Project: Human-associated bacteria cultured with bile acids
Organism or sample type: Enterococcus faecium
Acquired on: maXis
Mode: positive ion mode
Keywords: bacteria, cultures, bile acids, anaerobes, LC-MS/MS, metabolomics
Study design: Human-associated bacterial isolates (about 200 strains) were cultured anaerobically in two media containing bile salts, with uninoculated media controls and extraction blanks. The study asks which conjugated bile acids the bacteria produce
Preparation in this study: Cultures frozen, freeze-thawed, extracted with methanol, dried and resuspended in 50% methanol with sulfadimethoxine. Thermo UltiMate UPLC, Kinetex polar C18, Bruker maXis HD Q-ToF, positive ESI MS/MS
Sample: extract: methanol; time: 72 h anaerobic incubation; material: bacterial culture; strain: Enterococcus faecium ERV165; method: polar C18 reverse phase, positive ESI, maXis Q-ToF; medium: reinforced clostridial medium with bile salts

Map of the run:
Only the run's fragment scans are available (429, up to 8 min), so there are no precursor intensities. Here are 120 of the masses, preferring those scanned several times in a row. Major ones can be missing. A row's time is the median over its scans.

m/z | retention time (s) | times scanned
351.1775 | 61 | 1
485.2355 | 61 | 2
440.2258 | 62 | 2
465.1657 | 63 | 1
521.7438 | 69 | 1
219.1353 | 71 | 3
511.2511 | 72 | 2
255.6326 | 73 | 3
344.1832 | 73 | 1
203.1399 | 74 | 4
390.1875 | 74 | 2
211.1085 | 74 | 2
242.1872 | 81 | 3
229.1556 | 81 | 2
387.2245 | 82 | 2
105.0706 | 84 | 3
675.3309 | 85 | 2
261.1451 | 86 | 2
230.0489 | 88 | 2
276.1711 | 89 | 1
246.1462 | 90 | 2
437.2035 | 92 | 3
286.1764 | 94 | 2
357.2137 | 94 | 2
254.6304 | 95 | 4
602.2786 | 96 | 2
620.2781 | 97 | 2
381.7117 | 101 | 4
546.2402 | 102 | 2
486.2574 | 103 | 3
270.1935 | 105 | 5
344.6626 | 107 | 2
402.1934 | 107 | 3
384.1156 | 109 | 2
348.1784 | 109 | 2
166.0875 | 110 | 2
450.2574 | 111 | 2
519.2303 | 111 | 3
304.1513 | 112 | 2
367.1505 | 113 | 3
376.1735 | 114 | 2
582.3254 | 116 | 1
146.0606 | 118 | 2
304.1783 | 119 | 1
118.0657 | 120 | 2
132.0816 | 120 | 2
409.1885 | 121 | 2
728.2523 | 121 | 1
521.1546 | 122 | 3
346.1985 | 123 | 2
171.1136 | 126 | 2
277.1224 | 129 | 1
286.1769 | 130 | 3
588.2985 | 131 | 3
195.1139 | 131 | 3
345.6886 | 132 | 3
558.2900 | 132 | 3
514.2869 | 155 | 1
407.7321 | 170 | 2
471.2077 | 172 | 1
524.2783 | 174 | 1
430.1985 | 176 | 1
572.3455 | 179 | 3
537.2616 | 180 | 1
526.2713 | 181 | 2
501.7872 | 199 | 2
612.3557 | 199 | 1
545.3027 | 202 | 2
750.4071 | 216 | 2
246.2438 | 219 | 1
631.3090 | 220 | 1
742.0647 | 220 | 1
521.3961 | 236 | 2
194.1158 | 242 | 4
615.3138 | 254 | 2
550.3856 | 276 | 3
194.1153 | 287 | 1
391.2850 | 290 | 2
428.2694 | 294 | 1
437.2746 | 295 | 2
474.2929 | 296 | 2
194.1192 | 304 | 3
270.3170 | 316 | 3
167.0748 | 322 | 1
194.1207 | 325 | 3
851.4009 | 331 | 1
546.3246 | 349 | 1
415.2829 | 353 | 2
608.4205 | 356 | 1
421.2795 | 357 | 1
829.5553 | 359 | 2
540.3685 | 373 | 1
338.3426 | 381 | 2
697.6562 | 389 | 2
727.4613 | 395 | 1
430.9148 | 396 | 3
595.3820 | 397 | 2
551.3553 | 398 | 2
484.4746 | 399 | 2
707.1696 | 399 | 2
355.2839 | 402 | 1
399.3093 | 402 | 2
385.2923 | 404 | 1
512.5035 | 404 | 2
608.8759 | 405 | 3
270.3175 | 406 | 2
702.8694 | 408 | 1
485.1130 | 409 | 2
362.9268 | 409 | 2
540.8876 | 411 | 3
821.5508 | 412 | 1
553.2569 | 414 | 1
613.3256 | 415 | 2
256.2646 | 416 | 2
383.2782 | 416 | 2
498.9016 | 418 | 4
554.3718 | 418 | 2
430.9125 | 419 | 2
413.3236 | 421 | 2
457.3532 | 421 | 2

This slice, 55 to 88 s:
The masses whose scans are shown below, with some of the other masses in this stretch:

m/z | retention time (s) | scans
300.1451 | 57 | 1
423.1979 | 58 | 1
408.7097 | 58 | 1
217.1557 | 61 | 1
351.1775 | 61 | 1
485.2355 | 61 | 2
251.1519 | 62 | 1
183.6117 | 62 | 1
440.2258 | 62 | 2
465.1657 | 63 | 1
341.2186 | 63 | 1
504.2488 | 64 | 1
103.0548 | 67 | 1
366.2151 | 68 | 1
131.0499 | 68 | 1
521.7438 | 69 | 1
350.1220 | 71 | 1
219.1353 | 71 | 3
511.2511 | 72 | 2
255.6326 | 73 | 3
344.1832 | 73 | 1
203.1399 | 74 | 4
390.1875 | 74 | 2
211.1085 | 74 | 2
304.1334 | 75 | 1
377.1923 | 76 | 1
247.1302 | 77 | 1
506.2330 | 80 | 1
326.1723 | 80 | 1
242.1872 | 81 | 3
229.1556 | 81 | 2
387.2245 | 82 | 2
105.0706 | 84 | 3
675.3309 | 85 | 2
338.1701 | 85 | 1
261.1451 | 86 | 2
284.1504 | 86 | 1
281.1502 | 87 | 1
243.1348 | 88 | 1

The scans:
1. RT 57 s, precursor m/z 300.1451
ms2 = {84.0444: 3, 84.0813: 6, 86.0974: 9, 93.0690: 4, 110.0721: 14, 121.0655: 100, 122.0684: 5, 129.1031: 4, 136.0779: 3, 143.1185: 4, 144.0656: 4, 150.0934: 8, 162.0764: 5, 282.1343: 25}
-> C14H22NO6+; most likely C14H21NO6 as [M+H]+. No structure assigned. (p = 0.97).
Peak formulas, by exact mass:
  84.0813: C5H10N+
  86.0974: C5H12N+
  121.0655: C8H9O+
  144.0656: C6H10NO3+
  162.0764: C6H12NO4+
  282.1343: C14H20NO5+ (loss of H2O)

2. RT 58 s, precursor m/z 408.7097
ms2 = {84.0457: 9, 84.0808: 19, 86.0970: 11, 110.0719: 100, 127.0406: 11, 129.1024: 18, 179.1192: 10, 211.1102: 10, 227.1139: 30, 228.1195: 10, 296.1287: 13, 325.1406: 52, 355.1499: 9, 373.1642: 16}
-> Small ions: 129.1024 C6H13N2O+, 86.0970 C5H12N+, 84.0808 C5H10N+. No formula scored well. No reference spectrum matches.

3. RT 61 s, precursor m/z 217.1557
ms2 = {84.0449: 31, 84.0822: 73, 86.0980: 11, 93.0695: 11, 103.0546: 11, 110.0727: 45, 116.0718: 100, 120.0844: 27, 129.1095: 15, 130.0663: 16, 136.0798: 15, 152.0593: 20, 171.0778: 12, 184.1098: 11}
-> The ion is C10H21N2O3+. This scan alone may not settle the call.

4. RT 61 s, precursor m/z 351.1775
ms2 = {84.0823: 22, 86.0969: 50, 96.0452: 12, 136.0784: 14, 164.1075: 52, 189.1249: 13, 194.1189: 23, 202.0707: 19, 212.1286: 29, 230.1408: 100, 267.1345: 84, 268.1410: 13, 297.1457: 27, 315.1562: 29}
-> C14H27N2O8+; most likely C14H26N2O8 as [M+H]+. No structure assigned. (p = 0.98). Class: Carboxylic acids and derivatives.
Peak formulas, by exact mass:
  86.0969: C5H12N+
  96.0452: C5H6NO+
  164.1075: C10H14NO+
  202.0707: C8H12NO5+
  212.1286: C11H18NO3+
  267.1345: C13H19N2O4+
  268.1410: C13H20N2O4+•
  297.1457: C14H21N2O5+ (loss of 3 H2O)
  315.1562: C14H23N2O6+ (loss of 2 H2O)
Ranked candidates for C14H26N2O8 [M+H]+:
  CC(C)CC(NCC(=O)C(O)C(O)C(O)CO)C(=O)NCC(=O)O (in silico): 10%
  CCC(C)C(NCC(=O)C(O)C(O)C(O)CO)C(=O)NCC(=O)O (in silico): 4%
  something else: 86%

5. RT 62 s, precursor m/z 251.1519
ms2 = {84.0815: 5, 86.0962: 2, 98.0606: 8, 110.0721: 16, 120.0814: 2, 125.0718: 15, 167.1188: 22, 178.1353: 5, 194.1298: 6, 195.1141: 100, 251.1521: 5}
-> Best ion formula, uncertain: C12H19N4O2+. This scan alone may not settle the call.

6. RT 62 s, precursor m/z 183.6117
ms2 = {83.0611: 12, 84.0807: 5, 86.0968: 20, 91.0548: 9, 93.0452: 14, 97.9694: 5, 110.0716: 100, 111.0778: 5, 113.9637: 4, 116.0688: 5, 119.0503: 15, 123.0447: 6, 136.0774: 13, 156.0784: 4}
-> No formula scored well. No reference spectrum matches.

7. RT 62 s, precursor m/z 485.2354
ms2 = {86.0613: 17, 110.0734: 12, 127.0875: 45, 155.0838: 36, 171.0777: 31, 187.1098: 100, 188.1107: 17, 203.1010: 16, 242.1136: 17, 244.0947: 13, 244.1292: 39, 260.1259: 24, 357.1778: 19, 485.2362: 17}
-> Best ion formula, uncertain: C20H33N6O8+. This scan alone may not settle the call. (p = 0.70).
Peak formulas, by exact mass:
  127.0875: C6H11N2O+
  187.1098: C11H13N3+•
  242.1136: C10H16N3O4+
  244.1292: C10H18N3O4+
  357.1778: C15H25N4O6+
  485.2362: precursor

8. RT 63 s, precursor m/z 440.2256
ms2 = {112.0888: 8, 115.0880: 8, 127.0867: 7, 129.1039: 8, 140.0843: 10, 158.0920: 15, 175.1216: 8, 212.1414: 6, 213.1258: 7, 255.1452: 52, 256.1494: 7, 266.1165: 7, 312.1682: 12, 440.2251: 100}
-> C18H30N7O6+; most likely C18H29N7O6 as [M+H]+. No structure assigned. (p = 0.88).
Peak formulas, by exact mass:
  127.0867: C6H11N2O+
  158.0920: C6H12N3O2+
  213.1258: C13H15N3+•
  255.1452: C11H19N4O3+
  440.2251: precursor
Ranked candidates for C18H29N7O6 [M+H]+:
  N=C(N)NCCCC(NC(=O)C1CCCN1C(=O)CNC(=O)C1CCC(=O)N1)C(=O)O (in silico): 16%
  something else: 84%

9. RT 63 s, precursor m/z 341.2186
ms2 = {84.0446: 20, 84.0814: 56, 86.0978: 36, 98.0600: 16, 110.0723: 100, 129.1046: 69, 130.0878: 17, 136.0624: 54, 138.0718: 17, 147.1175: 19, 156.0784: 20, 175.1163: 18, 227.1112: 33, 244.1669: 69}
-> C16H29N4O4+; most likely C16H28N4O4 as [M+H]+. No structure assigned. This scan alone may not settle the call. (p = 0.87).
Peak formulas, by exact mass:
  84.0446: C4H6NO+
  84.0814: C5H10N+
  98.0600: C5H8NO+
  136.0624: C7H8N2O+•
  147.1175: C11H15+
Ranked candidates for C16H28N4O4 [M+H]+:
  prolylprolyllysine, NCCCCC(NC(=O)C1CCCN1C(=O)C1CCCN1)C(=O)O: 18%
  something else: 82%

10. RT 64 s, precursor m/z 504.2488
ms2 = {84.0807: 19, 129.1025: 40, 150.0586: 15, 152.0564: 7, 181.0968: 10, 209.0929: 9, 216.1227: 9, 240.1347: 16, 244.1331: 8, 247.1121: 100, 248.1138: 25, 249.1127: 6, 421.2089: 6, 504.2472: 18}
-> C21H38N5O7S+; most likely C21H37N5O7S as [M+H]+. No structure assigned. (p = 0.94). Class: Polypeptides.
Peak formulas, by exact mass:
  84.0807: C5H10N+
  129.1025: C6H13N2O+
  150.0586: C5H12NO2S+
  152.0564: C5H6N5O+
  181.0968: C9H13N2O2+
  209.0929: C10H13N2O3+
  216.1227: C10H18NO4+
  240.1347: C11H18N3O3+
  244.1331: C15H18NO2+
  504.2472: precursor
Ranked candidates for C21H37N5O7S [M+H]+:
  CSCCC(NC(=O)C1CCCN1C(=O)C(CCC(=O)O)NC(=O)C(N)CCCCN)C(=O)O (in silico): 7%
  CSCCC(NC(=O)C1CCCN1C(=O)C(CCCCN)NC(=O)C(N)CCC(=O)O)C(=O)O (in silico): 7%
  something else: 86%

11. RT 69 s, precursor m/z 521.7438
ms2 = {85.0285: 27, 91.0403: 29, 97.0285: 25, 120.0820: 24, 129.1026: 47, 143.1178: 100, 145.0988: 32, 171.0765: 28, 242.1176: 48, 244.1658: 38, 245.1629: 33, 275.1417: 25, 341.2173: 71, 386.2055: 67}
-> Small ions: 129.1026 C6H13N2O+, 97.0285 C5H5O2+, 85.0285 C4H5O2+. No formula scored well. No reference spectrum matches.

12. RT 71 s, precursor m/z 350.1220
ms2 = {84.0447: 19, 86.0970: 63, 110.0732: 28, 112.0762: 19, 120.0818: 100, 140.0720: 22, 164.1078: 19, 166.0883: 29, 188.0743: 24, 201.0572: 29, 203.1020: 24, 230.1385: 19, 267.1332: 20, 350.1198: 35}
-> Best ion formula, uncertain: C15H21NNaO7+. This scan alone may not settle the call.

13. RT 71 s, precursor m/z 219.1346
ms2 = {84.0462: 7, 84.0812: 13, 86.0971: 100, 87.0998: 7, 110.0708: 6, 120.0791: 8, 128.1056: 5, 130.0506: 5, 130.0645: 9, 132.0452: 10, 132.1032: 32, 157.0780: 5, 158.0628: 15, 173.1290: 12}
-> C9H19N2O4+; most likely C9H18N2O4 as [M+H]+. No structure assigned. (p = 0.93). Class: Carboxylic acids and derivatives. This scan alone may not settle the call.
Peak formulas, by exact mass:
  84.0812: C5H10N+
  86.0971: C5H12N+
  130.0506: C5H8NO3+ (loss of C4H11NO)
  130.0645: C9H8N+
  173.1290: C8H17N2O2+ (loss of CH2O2)

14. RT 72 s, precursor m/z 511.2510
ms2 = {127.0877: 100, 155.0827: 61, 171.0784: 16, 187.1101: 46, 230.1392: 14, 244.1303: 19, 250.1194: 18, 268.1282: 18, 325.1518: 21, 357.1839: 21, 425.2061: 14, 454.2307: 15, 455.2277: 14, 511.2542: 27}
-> The ion is C22H35N6O8+. (p = 0.98).
Peak formulas, by exact mass:
  171.0784: C10H9N3+•
  187.1101: C11H13N3+•
  250.1194: C12H16N3O3+
  268.1282: C12H18N3O4+
  454.2307: C20H32N5O7+ (loss of C2H3NO)
  455.2277: C21H33N3O8+•
  511.2542: precursor

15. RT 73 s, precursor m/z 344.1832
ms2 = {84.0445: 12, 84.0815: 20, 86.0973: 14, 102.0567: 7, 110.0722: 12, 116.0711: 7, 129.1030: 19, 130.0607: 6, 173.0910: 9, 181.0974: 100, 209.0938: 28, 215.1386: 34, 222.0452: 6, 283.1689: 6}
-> Tentatively Glu-Pro-Val, CC(C)C(NC(=O)C1CCCN1C(=O)C(N)CCC(=O)O)C(=O)O or a related isomer (C15H25N3O6, [M+H]+). (p = 0.50).
Peak formulas, by exact mass:
  84.0445: C4H6NO+
  84.0815: C5H10N+
  86.0973: C5H12N+
  116.0711: C5H10NO2+
  129.1030: C6H13N2O+
  130.0607: C4H8N3O2+
  173.0910: C7H13N2O3+
  181.0974: C9H13N2O2+
  209.0938: C13H11N3+•
  215.1386: C10H19N2O3+

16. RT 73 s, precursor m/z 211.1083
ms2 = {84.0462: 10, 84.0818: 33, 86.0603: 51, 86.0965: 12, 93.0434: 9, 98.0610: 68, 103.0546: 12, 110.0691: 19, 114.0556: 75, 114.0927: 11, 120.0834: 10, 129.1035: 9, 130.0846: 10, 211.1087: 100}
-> Tentatively Cyclic-Pro-hyp, O=C1C2CC(O)CN2C(=O)C2CCCN12 or a related isomer (C10H14N2O3, [M+H]+). This scan alone may not settle the call. (p = 0.59).
Peak formulas, by exact mass:
  86.0603: C4H8NO+
  86.0965: C5H12N+
  98.0610: C5H8NO+
  103.0546: C8H7+
  114.0556: C5H8NO2+ (loss of C5H7NO)
  211.1087: precursor

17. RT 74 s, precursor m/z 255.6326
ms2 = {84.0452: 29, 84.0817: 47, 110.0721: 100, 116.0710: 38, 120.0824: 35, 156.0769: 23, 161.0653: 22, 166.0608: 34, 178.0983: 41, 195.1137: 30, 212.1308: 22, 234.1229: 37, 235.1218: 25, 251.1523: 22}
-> No formula scored well. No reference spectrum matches.

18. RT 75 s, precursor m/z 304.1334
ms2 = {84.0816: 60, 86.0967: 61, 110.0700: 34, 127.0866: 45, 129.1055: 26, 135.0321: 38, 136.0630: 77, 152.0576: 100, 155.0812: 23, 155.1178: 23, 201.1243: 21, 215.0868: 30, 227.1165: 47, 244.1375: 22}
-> C12H22N3O4S+; most likely C12H21N3O4S as [M+H]+. No structure assigned. (p = 0.73).
Peak formulas, by exact mass:
  84.0816: C5H10N+
  86.0967: C5H12N+
  127.0866: C6H11N2O+
  135.0321: C7H5NO2+•
  136.0630: C7H8N2O+•
  152.0576: C7H8N2O2+•
  155.0812: C7H11N2O2+
  155.1178: C8H15N2O+
  201.1243: C9H17N2O3+
  227.1165: C11H17NO4+•
Ranked candidates for C12H21N3O4S [M+H]+:
  Gly-Pro-Met, CSCCC(NC(=O)C1CCCN1C(=O)CN)C(=O)O: 18%
  something else: 82%

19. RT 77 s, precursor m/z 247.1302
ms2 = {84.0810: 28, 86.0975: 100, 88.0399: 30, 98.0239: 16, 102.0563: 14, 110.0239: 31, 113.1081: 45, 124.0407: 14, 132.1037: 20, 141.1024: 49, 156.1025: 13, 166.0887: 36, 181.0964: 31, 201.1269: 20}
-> Best ion formula, uncertain: C10H19N2O5+. This scan alone may not settle the call. (p = 0.85).
Peak formulas, by exact mass:
  84.0810: C5H10N+
  88.0399: C3H6NO2+
  98.0239: C4H4NO2+
  110.0239: C5H4NO2+
  113.1081: C6H13N2+
  141.1024: C7H13N2O+
  156.1025: C8H14NO2+ (loss of C2H5NO3)
  181.0964: C9H13N2O2+
Ranked candidates for C10H18N2O5 [M+H]+:
  aspartylleucine, CC(C)CC(NC(=O)C(N)CC(=O)O)C(=O)O: 13%
  Asp-Ile, CCC(C)C(NC(=O)C(N)CC(=O)O)C(=O)O: 6%
  Leu-Asp, CC(C)CC(N)C(=O)NC(CC(=O)O)C(=O)O: 5%
  something else: 76%

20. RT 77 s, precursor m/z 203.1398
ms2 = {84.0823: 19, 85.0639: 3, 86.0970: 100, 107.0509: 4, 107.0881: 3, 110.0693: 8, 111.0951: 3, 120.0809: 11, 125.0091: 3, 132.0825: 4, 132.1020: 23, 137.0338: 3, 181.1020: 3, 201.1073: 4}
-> C9H19N2O3+; most likely C9H18N2O3 as [M+H]+. No structure assigned. This scan alone may not settle the call. (p = 0.81).
Peak formulas, by exact mass:
  86.0970: C5H12N+
  120.0809: C8H10N+
  132.1020: C6H14NO2+ (loss of C3H5NO)
Ranked candidates for C9H18N2O3 [M+H]+:
  Ala-Ile, CCC(C)C(NC(=O)C(C)N)C(=O)O: 7%
  Ala-Leu, CC(C)CC(NC(=O)C(C)N)C(=O)O: 5%
  Leu-ala, CC(C)CC(N)C(=O)NC(C)C(=O)O: 4%
  something else: 84%

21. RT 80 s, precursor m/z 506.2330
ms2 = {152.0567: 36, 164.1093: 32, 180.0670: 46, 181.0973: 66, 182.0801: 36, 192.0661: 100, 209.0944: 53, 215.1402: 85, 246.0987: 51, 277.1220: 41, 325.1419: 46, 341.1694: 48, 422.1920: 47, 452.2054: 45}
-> Best ion formula, uncertain: C21H36N3O11+. This scan alone may not settle the call. (p = 0.76).
Peak formulas, by exact mass:
  181.0973: C9H13N2O2+
  182.0801: C9H12NO3+
  192.0661: C10H10NO3+
  209.0944: C13H11N3+•
  215.1402: C10H19N2O3+
  246.0987: C13H14N2O3+•
  277.1220: C19H17O2+
  341.1694: C16H25N2O6+
  422.1920: C20H28N3O7+
  452.2054: C21H30N3O8+ (loss of 3 H2O)

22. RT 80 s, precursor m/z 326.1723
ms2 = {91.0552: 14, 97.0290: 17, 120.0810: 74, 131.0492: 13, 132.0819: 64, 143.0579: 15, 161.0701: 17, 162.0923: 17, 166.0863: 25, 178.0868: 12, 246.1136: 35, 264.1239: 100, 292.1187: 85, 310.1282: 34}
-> Small ions: 120.0810 C8H10N+, 97.0290 C5H5O2+, 91.0552 C7H7+. No formula scored well. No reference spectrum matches.

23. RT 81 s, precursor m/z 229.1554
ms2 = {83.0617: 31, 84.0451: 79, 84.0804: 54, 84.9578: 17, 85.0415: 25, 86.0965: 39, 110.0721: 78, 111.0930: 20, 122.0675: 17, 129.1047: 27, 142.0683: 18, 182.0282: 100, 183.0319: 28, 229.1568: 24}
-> Best ion formula, uncertain: C11H21N2O3+. This scan alone may not settle the call.

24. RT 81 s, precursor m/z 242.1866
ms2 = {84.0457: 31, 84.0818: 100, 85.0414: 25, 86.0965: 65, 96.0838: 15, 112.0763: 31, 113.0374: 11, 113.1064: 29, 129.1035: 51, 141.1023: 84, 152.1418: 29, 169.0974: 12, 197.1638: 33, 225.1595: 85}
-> The ion is C12H24N3O2+. This scan alone may not settle the call. (p = 0.90).
Peak formulas, by exact mass:
  86.0965: C5H12N+
  112.0763: C6H10NO+
  113.1064: C6H13N2+
  141.1023: C7H13N2O+
  169.0974: C8H13N2O2+ (loss of C4H11N)
  197.1638: C11H21N2O+ (loss of CH3NO)
  225.1595: C12H21N2O2+ (loss of NH3)
Ranked candidates for C12H23N3O2 [M+H]+:
  3-(4-aminobutyl)-6-(2-methylpropyl)piperazine-2,5-dione, CC(C)CC1NC(=O)C(CCCCN)NC1=O: 12%
  something else: 88%

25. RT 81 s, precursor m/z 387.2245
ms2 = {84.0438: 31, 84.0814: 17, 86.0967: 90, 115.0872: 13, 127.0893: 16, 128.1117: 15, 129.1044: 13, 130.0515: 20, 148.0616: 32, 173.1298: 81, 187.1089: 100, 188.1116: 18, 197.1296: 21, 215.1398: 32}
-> Best ion formula, uncertain: C17H31N4O6+.

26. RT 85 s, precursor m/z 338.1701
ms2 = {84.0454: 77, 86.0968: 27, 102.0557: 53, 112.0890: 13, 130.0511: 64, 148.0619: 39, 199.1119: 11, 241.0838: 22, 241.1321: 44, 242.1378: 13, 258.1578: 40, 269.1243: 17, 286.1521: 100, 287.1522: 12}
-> Small ions: 102.0557 C4H8NO2+, 86.0968 C5H12N+. No formula scored well. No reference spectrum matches.

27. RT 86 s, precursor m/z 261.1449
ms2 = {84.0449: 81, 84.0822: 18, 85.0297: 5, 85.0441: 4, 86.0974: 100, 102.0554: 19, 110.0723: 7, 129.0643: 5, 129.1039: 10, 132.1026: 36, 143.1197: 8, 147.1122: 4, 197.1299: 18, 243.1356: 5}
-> The ion is C11H21N2O5+. This scan alone may not settle the call.

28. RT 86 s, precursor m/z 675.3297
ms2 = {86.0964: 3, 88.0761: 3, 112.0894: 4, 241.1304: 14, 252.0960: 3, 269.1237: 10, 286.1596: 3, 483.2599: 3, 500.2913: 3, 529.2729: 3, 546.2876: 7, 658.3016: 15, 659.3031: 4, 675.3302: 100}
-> C27H47N8O12+; most likely C27H46N8O12 as [M+H]+. No structure assigned. This scan alone may not settle the call. (p = 0.80).
Peak formulas, by exact mass:
  86.0964: C5H12N+
  88.0761: C4H10NO+
  241.1304: C10H17N4O3+
  500.2913: C19H42N5O10+
  529.2729: C21H37N8O8+
  546.2876: C22H40N7O9+
  658.3016: C27H44N7O12+ (loss of NH3)
  675.3302: precursor
Ranked candidates for C27H46N8O12 [M+H]+:
  CC(C)CC(NC(=O)C(CCC(=O)O)NC(=O)C(N)CCCN=C(N)N)C(=O)NC(CCC(=O)O)C(=O)NC(CCC(=O)O)C(=O)O: 12%
  CCC(C)C(NC(=O)C(CCC(=O)O)NC(=O)C(N)CCCNC(=N)N)C(=O)NC(CCC(=O)O)C(=O)NC(CCC(=O)O)C(=O)O (in silico): 3%
  something else: 85%

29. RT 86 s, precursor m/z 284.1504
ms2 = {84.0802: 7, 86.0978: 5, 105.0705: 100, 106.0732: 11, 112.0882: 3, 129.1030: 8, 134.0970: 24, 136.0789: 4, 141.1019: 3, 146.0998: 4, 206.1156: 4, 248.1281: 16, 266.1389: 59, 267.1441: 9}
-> C14H22NO5+; most likely C14H21NO5 as [M+H]+. No structure assigned. (p = 0.95).
Peak formulas, by exact mass:
  84.0802: C5H10N+
  105.0705: C8H9+
  134.0970: C9H12N+
  248.1281: C14H18NO3+ (loss of 2 H2O)
  266.1389: C14H20NO4+ (loss of H2O)
Ranked candidates for C14H21NO5 [M+H]+:
  3,4,5,6-tetrahydroxy-2-(2-phenylethylamino)hexanal, O=CC(NCCc1ccccc1)C(O)C(O)C(O)CO: 14%
  OCC1OC(O)(CNCCc2ccccc2)C(O)C1O (in silico): 5%
  OC1COC(O)(CNCCc2ccccc2)C(O)C1O (in silico): 5%
  OCC1(O)OC(CNCCc2ccccc2)C(O)C1O: 3%
  something else: 73%

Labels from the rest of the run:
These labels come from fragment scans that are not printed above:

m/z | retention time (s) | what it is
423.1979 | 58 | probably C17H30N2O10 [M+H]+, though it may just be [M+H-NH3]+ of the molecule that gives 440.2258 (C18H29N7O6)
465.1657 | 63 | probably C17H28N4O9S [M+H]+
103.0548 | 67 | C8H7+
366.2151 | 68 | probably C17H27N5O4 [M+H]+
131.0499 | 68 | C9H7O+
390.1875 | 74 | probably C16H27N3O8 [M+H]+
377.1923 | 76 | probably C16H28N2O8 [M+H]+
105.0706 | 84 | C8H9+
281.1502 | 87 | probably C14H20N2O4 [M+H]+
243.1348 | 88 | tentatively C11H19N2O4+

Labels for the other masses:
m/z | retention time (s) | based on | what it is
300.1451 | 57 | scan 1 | probably C14H21NO6 [M+H]+
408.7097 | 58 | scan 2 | unknown
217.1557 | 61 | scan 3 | probably C10H21N2O3+
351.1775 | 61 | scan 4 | probably C14H26N2O8 [M+H]+
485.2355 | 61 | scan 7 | tentatively C20H33N6O8+
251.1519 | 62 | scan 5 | tentatively C12H19N4O2+
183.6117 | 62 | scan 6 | unknown
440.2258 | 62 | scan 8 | probably C18H29N7O6 [M+H]+
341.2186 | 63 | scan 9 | probably C16H28N4O4 [M+H]+
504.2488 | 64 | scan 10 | probably C21H37N5O7S [M+H]+
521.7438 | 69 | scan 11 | unknown
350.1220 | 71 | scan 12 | tentatively C15H21NNaO7+
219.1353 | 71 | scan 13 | probably C9H18N2O4 [M+H]+
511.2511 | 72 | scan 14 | C22H35N6O8+
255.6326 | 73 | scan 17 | unknown
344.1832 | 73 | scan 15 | tentatively Glu-Pro-Val or an isomer, C15H25N3O6 [M+H]+
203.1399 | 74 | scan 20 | probably C9H18N2O3 [M+H]+
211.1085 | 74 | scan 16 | tentatively Cyclic-Pro-hyp or an isomer, C10H14N2O3 [M+H]+
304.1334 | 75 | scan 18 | probably C12H21N3O4S [M+H]+
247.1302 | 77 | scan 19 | tentatively C10H19N2O5+
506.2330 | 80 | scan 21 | tentatively C21H36N3O11+
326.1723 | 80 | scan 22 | unknown
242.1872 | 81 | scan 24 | probably C12H24N3O2+
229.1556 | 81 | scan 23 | tentatively C11H21N2O3+
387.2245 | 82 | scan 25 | tentatively C17H31N4O6+
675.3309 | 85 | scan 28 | probably C27H46N8O12 [M+H]+
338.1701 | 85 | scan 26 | unknown
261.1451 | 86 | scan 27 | probably C11H21N2O5+
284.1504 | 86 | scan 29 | probably C14H21NO5 [M+H]+